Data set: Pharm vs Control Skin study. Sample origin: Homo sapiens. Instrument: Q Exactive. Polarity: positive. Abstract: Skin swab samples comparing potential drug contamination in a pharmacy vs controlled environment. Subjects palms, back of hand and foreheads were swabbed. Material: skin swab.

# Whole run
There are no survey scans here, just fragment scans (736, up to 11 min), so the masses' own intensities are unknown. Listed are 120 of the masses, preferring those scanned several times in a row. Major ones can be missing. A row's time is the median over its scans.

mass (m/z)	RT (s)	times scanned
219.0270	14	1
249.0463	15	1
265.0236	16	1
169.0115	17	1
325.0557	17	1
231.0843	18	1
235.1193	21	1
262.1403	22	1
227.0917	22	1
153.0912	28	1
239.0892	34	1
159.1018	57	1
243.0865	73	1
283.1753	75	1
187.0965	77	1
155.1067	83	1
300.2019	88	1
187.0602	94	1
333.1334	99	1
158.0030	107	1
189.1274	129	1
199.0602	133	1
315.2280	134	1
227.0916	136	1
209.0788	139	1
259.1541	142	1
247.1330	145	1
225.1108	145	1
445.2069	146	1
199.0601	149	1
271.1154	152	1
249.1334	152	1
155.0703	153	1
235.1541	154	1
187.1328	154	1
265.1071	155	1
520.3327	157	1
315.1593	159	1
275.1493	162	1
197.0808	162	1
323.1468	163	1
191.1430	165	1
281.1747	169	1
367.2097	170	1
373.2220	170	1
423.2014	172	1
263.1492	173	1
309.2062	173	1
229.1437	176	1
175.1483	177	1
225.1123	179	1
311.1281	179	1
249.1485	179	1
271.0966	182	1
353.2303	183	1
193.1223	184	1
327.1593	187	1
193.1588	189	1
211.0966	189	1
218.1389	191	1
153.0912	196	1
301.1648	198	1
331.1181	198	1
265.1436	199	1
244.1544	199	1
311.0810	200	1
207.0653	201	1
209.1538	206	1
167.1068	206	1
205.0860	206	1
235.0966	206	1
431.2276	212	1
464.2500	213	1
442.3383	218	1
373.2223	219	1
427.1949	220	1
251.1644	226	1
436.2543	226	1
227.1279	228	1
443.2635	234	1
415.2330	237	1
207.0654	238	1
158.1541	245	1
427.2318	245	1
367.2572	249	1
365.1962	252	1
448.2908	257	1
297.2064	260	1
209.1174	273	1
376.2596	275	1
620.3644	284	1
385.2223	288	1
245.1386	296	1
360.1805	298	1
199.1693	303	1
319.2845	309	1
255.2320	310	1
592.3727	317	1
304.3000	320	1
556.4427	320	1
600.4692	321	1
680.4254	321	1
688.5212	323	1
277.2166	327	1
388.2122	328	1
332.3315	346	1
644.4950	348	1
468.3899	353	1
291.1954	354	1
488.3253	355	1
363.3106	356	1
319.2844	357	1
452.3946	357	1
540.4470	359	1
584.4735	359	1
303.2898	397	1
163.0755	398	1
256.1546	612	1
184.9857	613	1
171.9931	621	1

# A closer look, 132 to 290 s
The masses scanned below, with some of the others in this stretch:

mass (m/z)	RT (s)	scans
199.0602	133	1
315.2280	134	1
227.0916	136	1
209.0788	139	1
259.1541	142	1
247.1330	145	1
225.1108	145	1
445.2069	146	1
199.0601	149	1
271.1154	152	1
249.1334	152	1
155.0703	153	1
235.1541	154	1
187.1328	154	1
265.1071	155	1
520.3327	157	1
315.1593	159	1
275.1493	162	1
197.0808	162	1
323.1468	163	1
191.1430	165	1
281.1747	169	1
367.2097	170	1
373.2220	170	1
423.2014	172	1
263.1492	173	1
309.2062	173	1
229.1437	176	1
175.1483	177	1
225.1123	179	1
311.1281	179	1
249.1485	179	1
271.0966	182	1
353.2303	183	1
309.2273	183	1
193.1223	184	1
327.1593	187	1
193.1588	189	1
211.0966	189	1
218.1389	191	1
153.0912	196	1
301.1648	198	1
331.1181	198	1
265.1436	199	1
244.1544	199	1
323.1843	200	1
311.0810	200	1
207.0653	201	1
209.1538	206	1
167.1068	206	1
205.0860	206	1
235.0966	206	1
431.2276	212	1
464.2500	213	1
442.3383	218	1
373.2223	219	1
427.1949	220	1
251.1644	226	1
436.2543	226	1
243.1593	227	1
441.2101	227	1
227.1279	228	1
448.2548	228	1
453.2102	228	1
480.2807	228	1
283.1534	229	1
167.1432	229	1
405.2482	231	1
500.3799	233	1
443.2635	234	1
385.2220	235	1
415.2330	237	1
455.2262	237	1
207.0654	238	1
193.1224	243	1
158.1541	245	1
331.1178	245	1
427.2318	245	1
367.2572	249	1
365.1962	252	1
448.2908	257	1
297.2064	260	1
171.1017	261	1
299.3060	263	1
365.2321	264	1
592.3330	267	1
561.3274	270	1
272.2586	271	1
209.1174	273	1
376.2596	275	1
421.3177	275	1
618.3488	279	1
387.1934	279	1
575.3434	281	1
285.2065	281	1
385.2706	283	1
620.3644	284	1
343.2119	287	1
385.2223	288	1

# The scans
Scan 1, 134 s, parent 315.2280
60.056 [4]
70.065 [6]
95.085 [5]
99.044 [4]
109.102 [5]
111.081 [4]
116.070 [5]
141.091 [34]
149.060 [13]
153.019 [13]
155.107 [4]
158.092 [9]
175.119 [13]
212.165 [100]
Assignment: Tentative composition C16H31N2O4+.
Peak assignments: m/z 70.065 C4H8N+; m/z 95.085 C7H11+; m/z 99.044 C5H7O2+; m/z 109.102 C8H13+; m/z 116.070 C5H10NO2+; m/z 141.091 C8H13O2+; m/z 149.060 C9H9O2+; m/z 153.019 C7H5O4+; m/z 155.107 C9H15O2+; m/z 212.165 C12H22NO2+

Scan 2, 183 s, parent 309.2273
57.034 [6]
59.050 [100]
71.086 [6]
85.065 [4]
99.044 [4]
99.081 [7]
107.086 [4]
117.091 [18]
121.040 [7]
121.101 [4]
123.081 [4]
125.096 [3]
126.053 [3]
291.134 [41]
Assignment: C15H33O6+; most likely C15H32O6 as [M+H]+. No structure assigned.
Peak assignments: m/z 57.034 C3H5O+; m/z 59.050 C3H7O+; m/z 71.086 C5H11+; m/z 99.044 C5H7O2+; m/z 99.081 C6H11O+; m/z 107.086 C8H11+; m/z 117.091 C6H13O2+

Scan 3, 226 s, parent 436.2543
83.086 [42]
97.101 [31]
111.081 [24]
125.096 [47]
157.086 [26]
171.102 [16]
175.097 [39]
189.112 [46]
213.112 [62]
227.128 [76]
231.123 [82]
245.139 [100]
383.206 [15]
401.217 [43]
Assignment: Tentative composition C20H38NO9+.
Peak assignments: m/z 83.086 C6H11+; m/z 97.101 C7H13+; m/z 111.081 C7H11O+; m/z 125.096 C8H13O+; m/z 157.086 C8H13O3+; m/z 171.102 C9H15O3+; m/z 175.097 C8H15O4+; m/z 189.112 C9H17O4+; m/z 213.112 C11H17O4+; m/z 227.128 C12H19O4+; m/z 231.123 C11H19O5+; m/z 245.139 C12H21O5+; m/z 383.206 C20H31O7+ (loss of 2 H2O + NH3); m/z 401.217 C20H33O8+ (loss of H2O + NH3)

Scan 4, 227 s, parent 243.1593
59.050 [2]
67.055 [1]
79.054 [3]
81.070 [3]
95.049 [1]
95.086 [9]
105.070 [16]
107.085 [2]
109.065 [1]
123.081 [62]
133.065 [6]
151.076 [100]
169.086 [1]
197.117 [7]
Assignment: C13H23O4+; most likely C13H22O4 as [M+H]+. No structure assigned. Some main peaks are unassigned, so the spectrum may be mixed.

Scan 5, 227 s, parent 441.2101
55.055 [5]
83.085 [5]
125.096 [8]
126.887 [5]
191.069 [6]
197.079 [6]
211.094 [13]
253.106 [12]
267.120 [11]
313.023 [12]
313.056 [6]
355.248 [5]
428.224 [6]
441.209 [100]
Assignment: Tentative composition C20H34NaO9+.
Peak assignments: m/z 55.055 C4H7+; m/z 83.085 C6H11+; m/z 125.096 C8H13O+; m/z 197.079 C8H14NaO4+; m/z 211.094 C9H16NaO4+; m/z 253.106 C11H18NaO5+; m/z 267.120 C12H20NaO5+; m/z 441.209 C20H34NaO9+ (precursor)

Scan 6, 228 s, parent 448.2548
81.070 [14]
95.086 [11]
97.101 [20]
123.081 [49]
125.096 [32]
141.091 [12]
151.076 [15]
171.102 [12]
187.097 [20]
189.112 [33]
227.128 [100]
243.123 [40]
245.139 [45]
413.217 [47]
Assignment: Tentative composition C21H38NO9+.
Peak assignments: m/z 81.070 C6H9+; m/z 95.086 C7H11+; m/z 97.101 C7H13+; m/z 123.081 C8H11O+; m/z 125.096 C8H13O+; m/z 141.091 C8H13O2+; m/z 151.076 C9H11O2+; m/z 171.102 C9H15O3+; m/z 187.097 C9H15O4+; m/z 189.112 C9H17O4+; m/z 227.128 C12H19O4+; m/z 243.123 C12H19O5+; m/z 245.139 C12H21O5+; m/z 413.217 C21H33O8+ (loss of H2O + NH3)

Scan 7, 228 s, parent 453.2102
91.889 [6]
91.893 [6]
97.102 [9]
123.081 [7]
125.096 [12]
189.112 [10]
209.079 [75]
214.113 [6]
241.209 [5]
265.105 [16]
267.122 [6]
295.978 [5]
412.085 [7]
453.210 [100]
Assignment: C21H34NaO9+; most likely C21H34O9 as [M+Na]+. No structure assigned.
Peak assignments: m/z 97.102 C7H13+; m/z 123.081 C8H11O+; m/z 125.096 C8H13O+; m/z 189.112 C9H17O4+; m/z 209.079 C9H14NaO4+; m/z 265.105 C12H18NaO5+; m/z 453.210 C21H34NaO9+ (precursor)

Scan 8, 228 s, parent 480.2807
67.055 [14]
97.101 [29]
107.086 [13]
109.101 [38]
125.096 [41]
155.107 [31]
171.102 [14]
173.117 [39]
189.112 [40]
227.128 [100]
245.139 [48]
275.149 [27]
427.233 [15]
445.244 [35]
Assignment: Tentative composition C22H42NO10+.
Peak assignments: m/z 67.055 C5H7+; m/z 97.101 C7H13+; m/z 107.086 C8H11+; m/z 109.101 C8H13+; m/z 125.096 C8H13O+; m/z 155.107 C9H15O2+; m/z 171.102 C9H15O3+; m/z 173.117 C9H17O3+; m/z 189.112 C9H17O4+; m/z 227.128 C12H19O4+; m/z 245.139 C12H21O5+; m/z 275.149 C13H23O6+; m/z 427.233 C22H35O8+ (loss of 2 H2O + NH3); m/z 445.244 C22H37O9+ (loss of H2O + NH3)

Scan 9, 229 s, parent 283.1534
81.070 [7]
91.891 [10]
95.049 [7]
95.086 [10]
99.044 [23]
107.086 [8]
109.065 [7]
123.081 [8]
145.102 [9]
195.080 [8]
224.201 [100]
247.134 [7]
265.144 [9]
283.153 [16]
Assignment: By mass alone: 145.102 C11H13+, 123.081 C8H11O+, 109.065 C7H9O+, 107.086 C8H11+, 99.044 C5H7O2+, 95.086 C7H11+, 95.049 C6H7O+, 81.070 C6H9+.

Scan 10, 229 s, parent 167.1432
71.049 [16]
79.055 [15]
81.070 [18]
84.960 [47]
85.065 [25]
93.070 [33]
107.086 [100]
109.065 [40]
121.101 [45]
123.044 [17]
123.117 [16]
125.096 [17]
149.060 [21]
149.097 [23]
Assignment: C11H19O+; most likely C11H18O as [M+H]+. No structure assigned.
Peak assignments: m/z 71.049 C4H7O+ (loss of C7H12); m/z 79.055 C6H7+ (loss of C5H12O); m/z 81.070 C6H9+ (loss of C5H10O); m/z 85.065 C5H9O+ (loss of C6H10); m/z 93.070 C7H9+ (loss of C4H10O); m/z 107.086 C8H11+ (loss of C3H8O); m/z 109.065 C7H9O+ (loss of C4H10); m/z 121.101 C9H13+ (loss of C2H6O); m/z 123.117 C9H15+ (loss of C2H4O); m/z 125.096 C8H13O+ (loss of C3H6)
Candidates for C11H18O [M+H]+, with the chance of each: 0.12 Nopol, CC1(C)C2CC=C(CCO)C1C2; 0.88 none of these

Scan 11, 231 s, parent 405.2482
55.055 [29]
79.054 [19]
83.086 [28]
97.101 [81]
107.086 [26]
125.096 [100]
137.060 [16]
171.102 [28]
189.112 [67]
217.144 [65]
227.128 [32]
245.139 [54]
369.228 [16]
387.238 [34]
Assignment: Tentative composition C20H37O8+.
Peak assignments: m/z 55.055 C4H7+; m/z 79.054 C6H7+; m/z 83.086 C6H11+; m/z 97.101 C7H13+; m/z 107.086 C8H11+; m/z 125.096 C8H13O+; m/z 137.060 C8H9O2+; m/z 171.102 C9H15O3+; m/z 189.112 C9H17O4+; m/z 217.144 C11H21O4+; m/z 227.128 C12H19O4+; m/z 245.139 C12H21O5+; m/z 369.228 C20H33O6+ (loss of 2 H2O); m/z 387.238 C20H35O7+ (loss of H2O)

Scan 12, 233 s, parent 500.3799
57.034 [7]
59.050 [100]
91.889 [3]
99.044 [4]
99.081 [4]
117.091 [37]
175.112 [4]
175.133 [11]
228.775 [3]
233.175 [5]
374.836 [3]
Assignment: [M+NH4]+ of C24H50O9, probably PPG (8), CC(O)COC(C)COC(C)COC(C)COC(C)COC(C)COC(C)COC(C)CO.
Peak assignments: m/z 57.034 C3H5O+; m/z 59.050 C3H7O+; m/z 99.044 C5H7O2+; m/z 117.091 C6H13O2+; m/z 175.133 C9H19O3+; m/z 233.175 C12H25O4+
Candidates for C24H50O9 [M+NH4]+, with the chance of each: 0.72 PPG (8), CC(O)COC(C)COC(C)COC(C)COC(C)COC(C)COC(C)COC(C)CO; 0.06 CC(O)COC(C)COC(C)COC(C)COCC(C)OCC(C)OCC(C)OCC(C)O; 0.22 none of these

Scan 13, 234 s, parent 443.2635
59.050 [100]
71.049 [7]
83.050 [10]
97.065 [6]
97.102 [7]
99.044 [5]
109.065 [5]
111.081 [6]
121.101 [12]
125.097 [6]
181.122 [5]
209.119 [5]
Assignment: Formula candidates: C23H39O8+ 0.58. If C23H39O8+: assigned ions: 181.122 C11H17O2+, 125.097 C8H13O+, 121.101 C9H13+, 111.081 C7H11O+, 109.065 C7H9O+, 99.044 C5H7O2+, 97.102 C7H13+, 97.065 C6H9O+, 83.050 C5H7O+, 71.049 C4H7O+, 59.050 C3H7O+.

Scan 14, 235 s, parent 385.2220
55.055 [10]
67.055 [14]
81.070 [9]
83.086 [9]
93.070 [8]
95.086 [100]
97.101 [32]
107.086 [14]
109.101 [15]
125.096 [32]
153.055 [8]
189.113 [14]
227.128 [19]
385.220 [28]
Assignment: C20H33O7+; most likely C20H32O7 as [M+H]+. No structure assigned. A better scan would help confirm this.
Peak assignments: m/z 55.055 C4H7+; m/z 67.055 C5H7+; m/z 81.070 C6H9+; m/z 83.086 C6H11+; m/z 93.070 C7H9+; m/z 95.086 C7H11+; m/z 97.101 C7H13+; m/z 107.086 C8H11+; m/z 109.101 C8H13+; m/z 125.096 C8H13O+; m/z 153.055 C8H9O3+; m/z 189.113 C9H17O4+; m/z 227.128 C12H19O4+; m/z 385.220 C20H33O7+ (precursor)

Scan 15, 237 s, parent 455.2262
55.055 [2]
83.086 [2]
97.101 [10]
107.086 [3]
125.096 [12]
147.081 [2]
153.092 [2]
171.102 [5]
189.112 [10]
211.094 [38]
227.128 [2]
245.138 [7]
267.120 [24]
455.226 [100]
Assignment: Tentative composition C21H36NaO9+.
Peak assignments: m/z 55.055 C4H7+; m/z 83.086 C6H11+; m/z 97.101 C7H13+; m/z 107.086 C8H11+; m/z 125.096 C8H13O+; m/z 147.081 C10H11O+; m/z 171.102 C9H15O3+; m/z 189.112 C9H17O4+; m/z 211.094 C9H16NaO4+; m/z 227.128 C12H19O4+; m/z 245.138 C12H21O5+; m/z 267.120 C12H20NaO5+; m/z 455.226 C21H36NaO9+ (precursor)

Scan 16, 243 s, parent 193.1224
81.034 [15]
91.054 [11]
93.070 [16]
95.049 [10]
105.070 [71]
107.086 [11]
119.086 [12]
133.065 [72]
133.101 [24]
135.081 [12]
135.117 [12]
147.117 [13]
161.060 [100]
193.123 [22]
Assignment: Composition C12H17O2+; not identified further.
Peak assignments: m/z 81.034 C5H5O+; m/z 91.054 C7H7+; m/z 93.070 C7H9+; m/z 95.049 C6H7O+ (loss of C6H10O); m/z 105.070 C8H9+ (loss of C4H8O2); m/z 107.086 C8H11+ (loss of C4H6O2); m/z 119.086 C9H11+ (loss of C3H6O2); m/z 133.065 C9H9O+ (loss of C3H8O); m/z 133.101 C10H13+ (loss of C2H4O2); m/z 135.081 C9H11O+ (loss of C3H6O); m/z 135.117 C10H15+ (loss of C2H2O2); m/z 147.117 C11H15+ (loss of CH2O2); m/z 193.123 C12H17O2+ (precursor)

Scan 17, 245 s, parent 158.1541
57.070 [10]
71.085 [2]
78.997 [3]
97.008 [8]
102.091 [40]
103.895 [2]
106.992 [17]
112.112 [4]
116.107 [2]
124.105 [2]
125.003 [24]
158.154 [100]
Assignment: C9H20NO+; most likely C9H19NO as [M+H]+. No structure assigned.
Peak assignments: m/z 57.070 C4H9+; m/z 102.091 C5H12NO+ (loss of C4H8); m/z 112.112 C7H14N+ (loss of C2H6O); m/z 116.107 C6H14NO+ (loss of C3H6); m/z 158.154 C9H20NO+ (precursor)

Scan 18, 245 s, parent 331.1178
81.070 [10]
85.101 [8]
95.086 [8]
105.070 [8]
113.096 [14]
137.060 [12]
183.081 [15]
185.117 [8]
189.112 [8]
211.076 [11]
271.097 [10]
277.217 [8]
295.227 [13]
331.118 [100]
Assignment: Tentative composition C18H19O6+.
Peak assignments: m/z 81.070 C6H9+; m/z 85.101 C6H13+; m/z 95.086 C7H11+; m/z 105.070 C8H9+; m/z 113.096 C7H13O+; m/z 137.060 C8H9O2+; m/z 183.081 C13H11O+; m/z 211.076 C14H11O2+; m/z 271.097 C16H15O4+ (loss of C2H4O2); m/z 331.118 C18H19O6+ (precursor)

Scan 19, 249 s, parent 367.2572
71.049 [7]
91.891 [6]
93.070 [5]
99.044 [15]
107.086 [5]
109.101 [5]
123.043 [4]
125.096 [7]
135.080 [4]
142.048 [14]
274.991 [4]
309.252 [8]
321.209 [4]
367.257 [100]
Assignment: By mass alone: 135.080 C9H11O+, 125.096 C8H13O+, 109.101 C8H13+, 107.086 C8H11+, 99.044 C5H7O2+, 93.070 C7H9+, 71.049 C4H7O+.

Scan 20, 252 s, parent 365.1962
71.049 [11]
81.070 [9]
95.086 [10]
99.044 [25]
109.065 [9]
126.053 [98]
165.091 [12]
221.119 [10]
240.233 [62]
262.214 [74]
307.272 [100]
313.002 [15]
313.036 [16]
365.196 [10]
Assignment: Tentative composition C20H29O6+. A better scan would help confirm this. Some main peaks are unassigned, so the spectrum may be mixed.

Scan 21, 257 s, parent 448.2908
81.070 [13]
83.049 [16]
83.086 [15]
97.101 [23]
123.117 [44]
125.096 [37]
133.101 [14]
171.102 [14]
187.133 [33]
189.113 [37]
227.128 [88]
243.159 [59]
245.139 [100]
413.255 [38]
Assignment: Tentative composition C22H42NO8+.
Peak assignments: m/z 81.070 C6H9+; m/z 83.049 C5H7O+; m/z 83.086 C6H11+; m/z 97.101 C7H13+; m/z 123.117 C9H15+; m/z 125.096 C8H13O+; m/z 133.101 C10H13+; m/z 171.102 C9H15O3+; m/z 187.133 C10H19O3+; m/z 189.113 C9H17O4+; m/z 227.128 C12H19O4+; m/z 243.159 C13H23O4+; m/z 245.139 C12H21O5+; m/z 413.255 C22H37O7+ (loss of H2O + NH3)

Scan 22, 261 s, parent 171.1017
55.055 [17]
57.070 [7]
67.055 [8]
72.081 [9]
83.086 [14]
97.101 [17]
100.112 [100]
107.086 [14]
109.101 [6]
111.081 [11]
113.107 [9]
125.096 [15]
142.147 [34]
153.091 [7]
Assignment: C9H15O3+; most likely C9H14O3 as [M+H]+. No structure assigned. Some main peaks are unassigned, so the spectrum may be mixed.

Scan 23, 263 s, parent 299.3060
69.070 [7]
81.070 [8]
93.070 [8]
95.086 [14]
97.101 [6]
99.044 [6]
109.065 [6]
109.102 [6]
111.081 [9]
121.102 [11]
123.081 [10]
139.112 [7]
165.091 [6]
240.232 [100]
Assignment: C18H39N2O+; most likely C18H39N2O as [M]+. No structure assigned.
Peak assignments: m/z 69.070 C5H9+; m/z 81.070 C6H9+; m/z 93.070 C7H9+; m/z 95.086 C7H11+; m/z 97.101 C7H13+; m/z 109.065 C7H9O+; m/z 109.102 C8H13+; m/z 111.081 C7H11O+; m/z 121.102 C9H13+; m/z 123.081 C8H11O+; m/z 139.112 C9H15O+; m/z 240.232 C15H30NO+ (loss of C3H9N)
Candidates for C18H39N2O [M]+, with the chance of each: 0.43 3-(dodecanoylamino)propyl-trimethylazanium, CCCCCCCCCCCC(=O)NCCC[N+](C)(C)C; 0.57 none of these

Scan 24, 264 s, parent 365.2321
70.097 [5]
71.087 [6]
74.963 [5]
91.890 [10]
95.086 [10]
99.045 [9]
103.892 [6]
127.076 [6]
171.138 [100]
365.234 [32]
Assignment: By mass alone: 171.138 C10H19O2+, 99.045 C5H7O2+, 95.086 C7H11+. Formula candidates: C21H33O5+ 0.42.

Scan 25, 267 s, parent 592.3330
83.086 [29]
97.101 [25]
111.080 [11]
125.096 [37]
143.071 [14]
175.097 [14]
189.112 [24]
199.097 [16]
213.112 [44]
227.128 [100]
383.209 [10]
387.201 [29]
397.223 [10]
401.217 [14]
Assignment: Tentative composition C28H50NO12+.
Peak assignments: m/z 83.086 C6H11+; m/z 97.101 C7H13+; m/z 111.080 C7H11O+; m/z 125.096 C8H13O+; m/z 143.071 C7H11O3+; m/z 175.097 C8H15O4+; m/z 189.112 C9H17O4+; m/z 199.097 C10H15O4+; m/z 213.112 C11H17O4+; m/z 227.128 C12H19O4+; m/z 387.201 C19H31O8+; m/z 397.223 C21H33O7+; m/z 401.217 C20H33O8+

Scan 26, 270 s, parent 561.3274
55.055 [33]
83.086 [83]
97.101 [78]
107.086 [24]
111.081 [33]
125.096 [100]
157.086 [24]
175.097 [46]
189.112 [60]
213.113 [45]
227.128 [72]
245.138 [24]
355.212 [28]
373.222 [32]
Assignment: Tentative composition C28H49O11+.
Peak assignments: m/z 55.055 C4H7+; m/z 83.086 C6H11+; m/z 97.101 C7H13+; m/z 107.086 C8H11+; m/z 111.081 C7H11O+; m/z 125.096 C8H13O+; m/z 157.086 C8H13O3+; m/z 175.097 C8H15O4+; m/z 189.112 C9H17O4+; m/z 213.113 C11H17O4+; m/z 227.128 C12H19O4+; m/z 245.138 C12H21O5+; m/z 355.212 C19H31O6+; m/z 373.222 C19H33O7+

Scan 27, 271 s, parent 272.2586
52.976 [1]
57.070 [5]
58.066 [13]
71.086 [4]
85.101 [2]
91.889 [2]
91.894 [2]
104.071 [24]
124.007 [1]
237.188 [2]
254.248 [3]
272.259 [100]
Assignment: [M+H]+ of C16H33NO2; probably 2-(Dodecyldimethylammonio)acetate, CCCCCCCCCCCC[N+](C)(C)CC(=O)[O-] or a near isomer. Likely class: Carboxylic acids and derivatives.
Peak assignments: m/z 57.070 C4H9+; m/z 58.066 C3H8N+; m/z 71.086 C5H11+; m/z 85.101 C6H13+; m/z 104.071 C4H10NO2+; m/z 254.248 C16H32NO+ (loss of H2O); m/z 272.259 C16H34NO2+ (precursor)

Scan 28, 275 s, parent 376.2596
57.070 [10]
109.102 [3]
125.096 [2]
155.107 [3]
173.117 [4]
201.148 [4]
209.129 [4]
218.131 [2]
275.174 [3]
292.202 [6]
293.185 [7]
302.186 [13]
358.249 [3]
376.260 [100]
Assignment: Composition C21H34N3O3+; not identified further.
Peak assignments: m/z 57.070 C4H9+; m/z 109.102 C8H13+; m/z 125.096 C8H13O+; m/z 155.107 C9H15O2+; m/z 173.117 C9H17O3+; m/z 209.129 C11H17N2O2+; m/z 218.131 C14H18O2+•; m/z 292.202 C16H26N3O2+ (loss of C5H8O); m/z 293.185 C16H25N2O3+ (loss of C5H9N); m/z 302.186 C17H24N3O2+ (loss of C4H10O); m/z 358.249 C21H32N3O2+ (loss of H2O); m/z 376.260 C21H34N3O3+ (precursor)

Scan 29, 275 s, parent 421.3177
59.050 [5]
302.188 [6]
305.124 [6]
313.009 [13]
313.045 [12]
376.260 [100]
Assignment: Mass differences fit C2H7N to 376.260. Formula candidates: C23H41N4O3+ 0.11.

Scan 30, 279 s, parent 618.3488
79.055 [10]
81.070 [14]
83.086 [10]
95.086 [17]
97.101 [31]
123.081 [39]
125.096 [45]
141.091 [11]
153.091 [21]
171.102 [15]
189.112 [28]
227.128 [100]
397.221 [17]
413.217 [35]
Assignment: Tentative composition C30H52NO12+. This ion alone may not settle the call.
Peak assignments: m/z 79.055 C6H7+; m/z 81.070 C6H9+; m/z 83.086 C6H11+; m/z 95.086 C7H11+; m/z 97.101 C7H13+; m/z 123.081 C8H11O+; m/z 125.096 C8H13O+; m/z 141.091 C8H13O2+; m/z 153.091 C9H13O2+; m/z 171.102 C9H15O3+; m/z 189.112 C9H17O4+; m/z 227.128 C12H19O4+; m/z 413.217 C21H33O8+

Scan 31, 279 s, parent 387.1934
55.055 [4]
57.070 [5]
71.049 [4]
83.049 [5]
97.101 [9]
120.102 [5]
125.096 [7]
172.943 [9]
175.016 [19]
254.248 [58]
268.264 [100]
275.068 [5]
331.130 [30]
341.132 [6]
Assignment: Tentative composition C21H32KO4+. This ion alone may not settle the call. Some main peaks are unassigned, so the spectrum may be mixed.

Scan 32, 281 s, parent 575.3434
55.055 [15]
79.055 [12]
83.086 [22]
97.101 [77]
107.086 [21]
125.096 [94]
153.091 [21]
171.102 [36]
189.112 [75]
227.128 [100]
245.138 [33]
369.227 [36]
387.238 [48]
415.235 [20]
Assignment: Tentative composition C29H51O11+.
Peak assignments: m/z 55.055 C4H7+; m/z 79.055 C6H7+; m/z 83.086 C6H11+; m/z 97.101 C7H13+; m/z 107.086 C8H11+; m/z 125.096 C8H13O+; m/z 153.091 C9H13O2+; m/z 171.102 C9H15O3+; m/z 189.112 C9H17O4+; m/z 227.128 C12H19O4+; m/z 245.138 C12H21O5+; m/z 369.227 C20H33O6+; m/z 387.238 C20H35O7+

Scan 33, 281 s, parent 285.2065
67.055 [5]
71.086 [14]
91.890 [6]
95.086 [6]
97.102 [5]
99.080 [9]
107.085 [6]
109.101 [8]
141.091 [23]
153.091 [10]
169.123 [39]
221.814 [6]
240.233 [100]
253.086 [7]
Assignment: C16H29O4+; most likely C16H28O4 as [M+H]+. No structure assigned.

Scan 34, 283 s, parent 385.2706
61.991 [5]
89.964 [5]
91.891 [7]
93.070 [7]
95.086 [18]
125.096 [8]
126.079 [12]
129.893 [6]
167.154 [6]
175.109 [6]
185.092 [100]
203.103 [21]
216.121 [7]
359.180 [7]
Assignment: By mass alone: 167.154 C10H19N2+, 125.096 C8H13O+, 95.086 C7H11+, 93.070 C7H9+. Formula candidates: C20H37N2O5+ 0.30.

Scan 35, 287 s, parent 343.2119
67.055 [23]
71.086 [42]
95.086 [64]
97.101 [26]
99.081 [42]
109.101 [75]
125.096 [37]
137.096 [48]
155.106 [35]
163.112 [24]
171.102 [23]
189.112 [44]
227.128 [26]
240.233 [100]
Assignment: Tentative composition C18H31O6+.
Peak assignments: m/z 67.055 C5H7+; m/z 71.086 C5H11+; m/z 95.086 C7H11+; m/z 97.101 C7H13+; m/z 99.081 C6H11O+; m/z 109.101 C8H13+; m/z 125.096 C8H13O+; m/z 137.096 C9H13O+; m/z 155.106 C9H15O2+; m/z 163.112 C11H15O+; m/z 171.102 C9H15O3+; m/z 189.112 C9H17O4+; m/z 227.128 C12H19O4+

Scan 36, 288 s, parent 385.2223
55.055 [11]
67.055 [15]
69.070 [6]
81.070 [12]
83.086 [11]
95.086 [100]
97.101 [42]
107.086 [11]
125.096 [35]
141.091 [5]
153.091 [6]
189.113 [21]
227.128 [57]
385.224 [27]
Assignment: Formula candidates: C20H33O7+ 0.85. If C20H33O7+: peaks explained: 227.128 C12H19O4+, 189.113 C9H17O4+, 153.091 C9H13O2+, 141.091 C8H13O2+, 125.096 C8H13O+, 107.086 C8H11+, 97.101 C7H13+, 95.086 C7H11+, 83.086 C6H11+, 81.070 C6H9+, 69.070 C5H9+, 67.055 C5H7+, 55.055 C4H7+.

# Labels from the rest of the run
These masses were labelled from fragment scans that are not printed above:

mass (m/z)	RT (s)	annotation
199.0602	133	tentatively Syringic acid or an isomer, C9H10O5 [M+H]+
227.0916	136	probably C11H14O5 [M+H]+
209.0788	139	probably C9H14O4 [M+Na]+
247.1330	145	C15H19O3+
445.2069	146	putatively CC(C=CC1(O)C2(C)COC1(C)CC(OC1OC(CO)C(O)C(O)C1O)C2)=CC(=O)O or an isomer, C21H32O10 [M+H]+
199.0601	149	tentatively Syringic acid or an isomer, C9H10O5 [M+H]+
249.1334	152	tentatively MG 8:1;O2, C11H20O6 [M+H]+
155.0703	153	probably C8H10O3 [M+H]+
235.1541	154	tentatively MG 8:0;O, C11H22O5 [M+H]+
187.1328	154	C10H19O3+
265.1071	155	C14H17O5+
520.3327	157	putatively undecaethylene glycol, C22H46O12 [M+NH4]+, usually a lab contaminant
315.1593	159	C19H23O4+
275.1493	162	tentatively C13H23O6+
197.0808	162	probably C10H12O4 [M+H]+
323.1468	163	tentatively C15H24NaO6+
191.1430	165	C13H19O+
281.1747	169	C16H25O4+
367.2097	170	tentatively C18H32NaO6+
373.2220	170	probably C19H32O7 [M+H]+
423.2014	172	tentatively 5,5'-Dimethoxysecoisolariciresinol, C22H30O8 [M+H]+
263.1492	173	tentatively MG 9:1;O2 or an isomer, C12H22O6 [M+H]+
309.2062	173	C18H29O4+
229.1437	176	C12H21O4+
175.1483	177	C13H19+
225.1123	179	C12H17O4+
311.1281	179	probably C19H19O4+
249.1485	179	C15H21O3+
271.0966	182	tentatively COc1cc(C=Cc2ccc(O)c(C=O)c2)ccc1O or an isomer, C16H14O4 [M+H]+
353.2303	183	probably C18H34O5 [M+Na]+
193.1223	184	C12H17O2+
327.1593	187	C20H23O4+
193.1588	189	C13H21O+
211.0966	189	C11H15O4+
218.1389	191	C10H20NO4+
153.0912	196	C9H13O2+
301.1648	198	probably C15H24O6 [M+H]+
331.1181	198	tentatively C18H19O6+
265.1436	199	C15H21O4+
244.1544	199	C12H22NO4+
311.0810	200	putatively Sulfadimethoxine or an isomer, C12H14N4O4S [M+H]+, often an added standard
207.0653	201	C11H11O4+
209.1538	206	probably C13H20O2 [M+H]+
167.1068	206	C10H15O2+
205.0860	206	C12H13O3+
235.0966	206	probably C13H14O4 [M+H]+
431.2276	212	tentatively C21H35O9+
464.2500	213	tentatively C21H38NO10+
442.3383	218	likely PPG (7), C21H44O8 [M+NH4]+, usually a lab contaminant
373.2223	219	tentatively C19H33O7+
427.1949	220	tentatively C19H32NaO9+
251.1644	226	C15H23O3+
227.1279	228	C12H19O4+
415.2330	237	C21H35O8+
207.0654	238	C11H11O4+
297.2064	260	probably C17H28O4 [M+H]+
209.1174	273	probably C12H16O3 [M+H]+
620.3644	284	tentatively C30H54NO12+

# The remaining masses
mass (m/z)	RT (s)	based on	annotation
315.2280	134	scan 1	tentatively C16H31N2O4+
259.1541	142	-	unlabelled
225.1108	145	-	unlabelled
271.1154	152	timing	probably [M+Na]+ of the molecule that gives 249.1334 (tentatively MG 8:1;O2)
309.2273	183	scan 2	probably C15H32O6 [M+H]+
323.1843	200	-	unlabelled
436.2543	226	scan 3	tentatively C20H38NO9+
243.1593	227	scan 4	probably C13H22O4 [M+H]+ (the spectrum may be mixed)
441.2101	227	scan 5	tentatively C20H34NaO9+
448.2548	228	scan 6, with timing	probably [M+NH4]+ of the molecule that gives 453.2102 (C21H34O9)
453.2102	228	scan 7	probably C21H34O9 [M+Na]+
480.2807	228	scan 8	tentatively C22H42NO10+
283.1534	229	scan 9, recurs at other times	unlabelled (perhaps background, or a peak's tail)
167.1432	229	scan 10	probably C11H18O [M+H]+
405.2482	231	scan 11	tentatively C20H37O8+
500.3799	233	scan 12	likely PPG (8), C24H50O9 [M+NH4]+, usually a lab contaminant
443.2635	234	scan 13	unlabelled
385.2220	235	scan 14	probably C20H32O7 [M+H]+
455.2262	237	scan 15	tentatively C21H36NaO9+
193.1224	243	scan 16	C12H17O2+
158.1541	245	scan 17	probably C9H19NO [M+H]+
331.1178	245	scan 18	tentatively C18H19O6+
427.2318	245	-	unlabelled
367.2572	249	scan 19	unlabelled
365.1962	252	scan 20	tentatively C20H29O6+ (the spectrum may be mixed)
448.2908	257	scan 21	tentatively C22H42NO8+
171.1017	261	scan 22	probably C9H14O3 [M+H]+ (the spectrum may be mixed)
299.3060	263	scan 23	probably C18H39N2O [M]+
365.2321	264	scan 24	unlabelled
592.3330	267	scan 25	tentatively C28H50NO12+
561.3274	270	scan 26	tentatively C28H49O11+
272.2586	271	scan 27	likely 2-(Dodecyldimethylammonio)acetate or an isomer, C16H33NO2 [M+H]+, usually a lab contaminant
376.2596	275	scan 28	C21H34N3O3+
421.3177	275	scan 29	unlabelled
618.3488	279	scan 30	tentatively C30H52NO12+
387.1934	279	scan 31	tentatively C21H32KO4+ (the spectrum may be mixed)
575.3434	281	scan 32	tentatively C29H51O11+
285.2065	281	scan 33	probably C16H28O4 [M+H]+
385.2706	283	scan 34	unlabelled
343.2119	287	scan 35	tentatively C18H31O6+
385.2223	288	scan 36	unlabelled

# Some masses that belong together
- At 152 s, 2 masses probably come from one molecule, tentatively MG 8:1;O2 (C11H20O6): 249.1334 [M+H]+ and 271.1154 [M+Na]+.
- At 228 s, 2 masses probably come from one molecule, C21H34O9: 453.2102 [M+Na]+ and 448.2548 [M+NH4]+.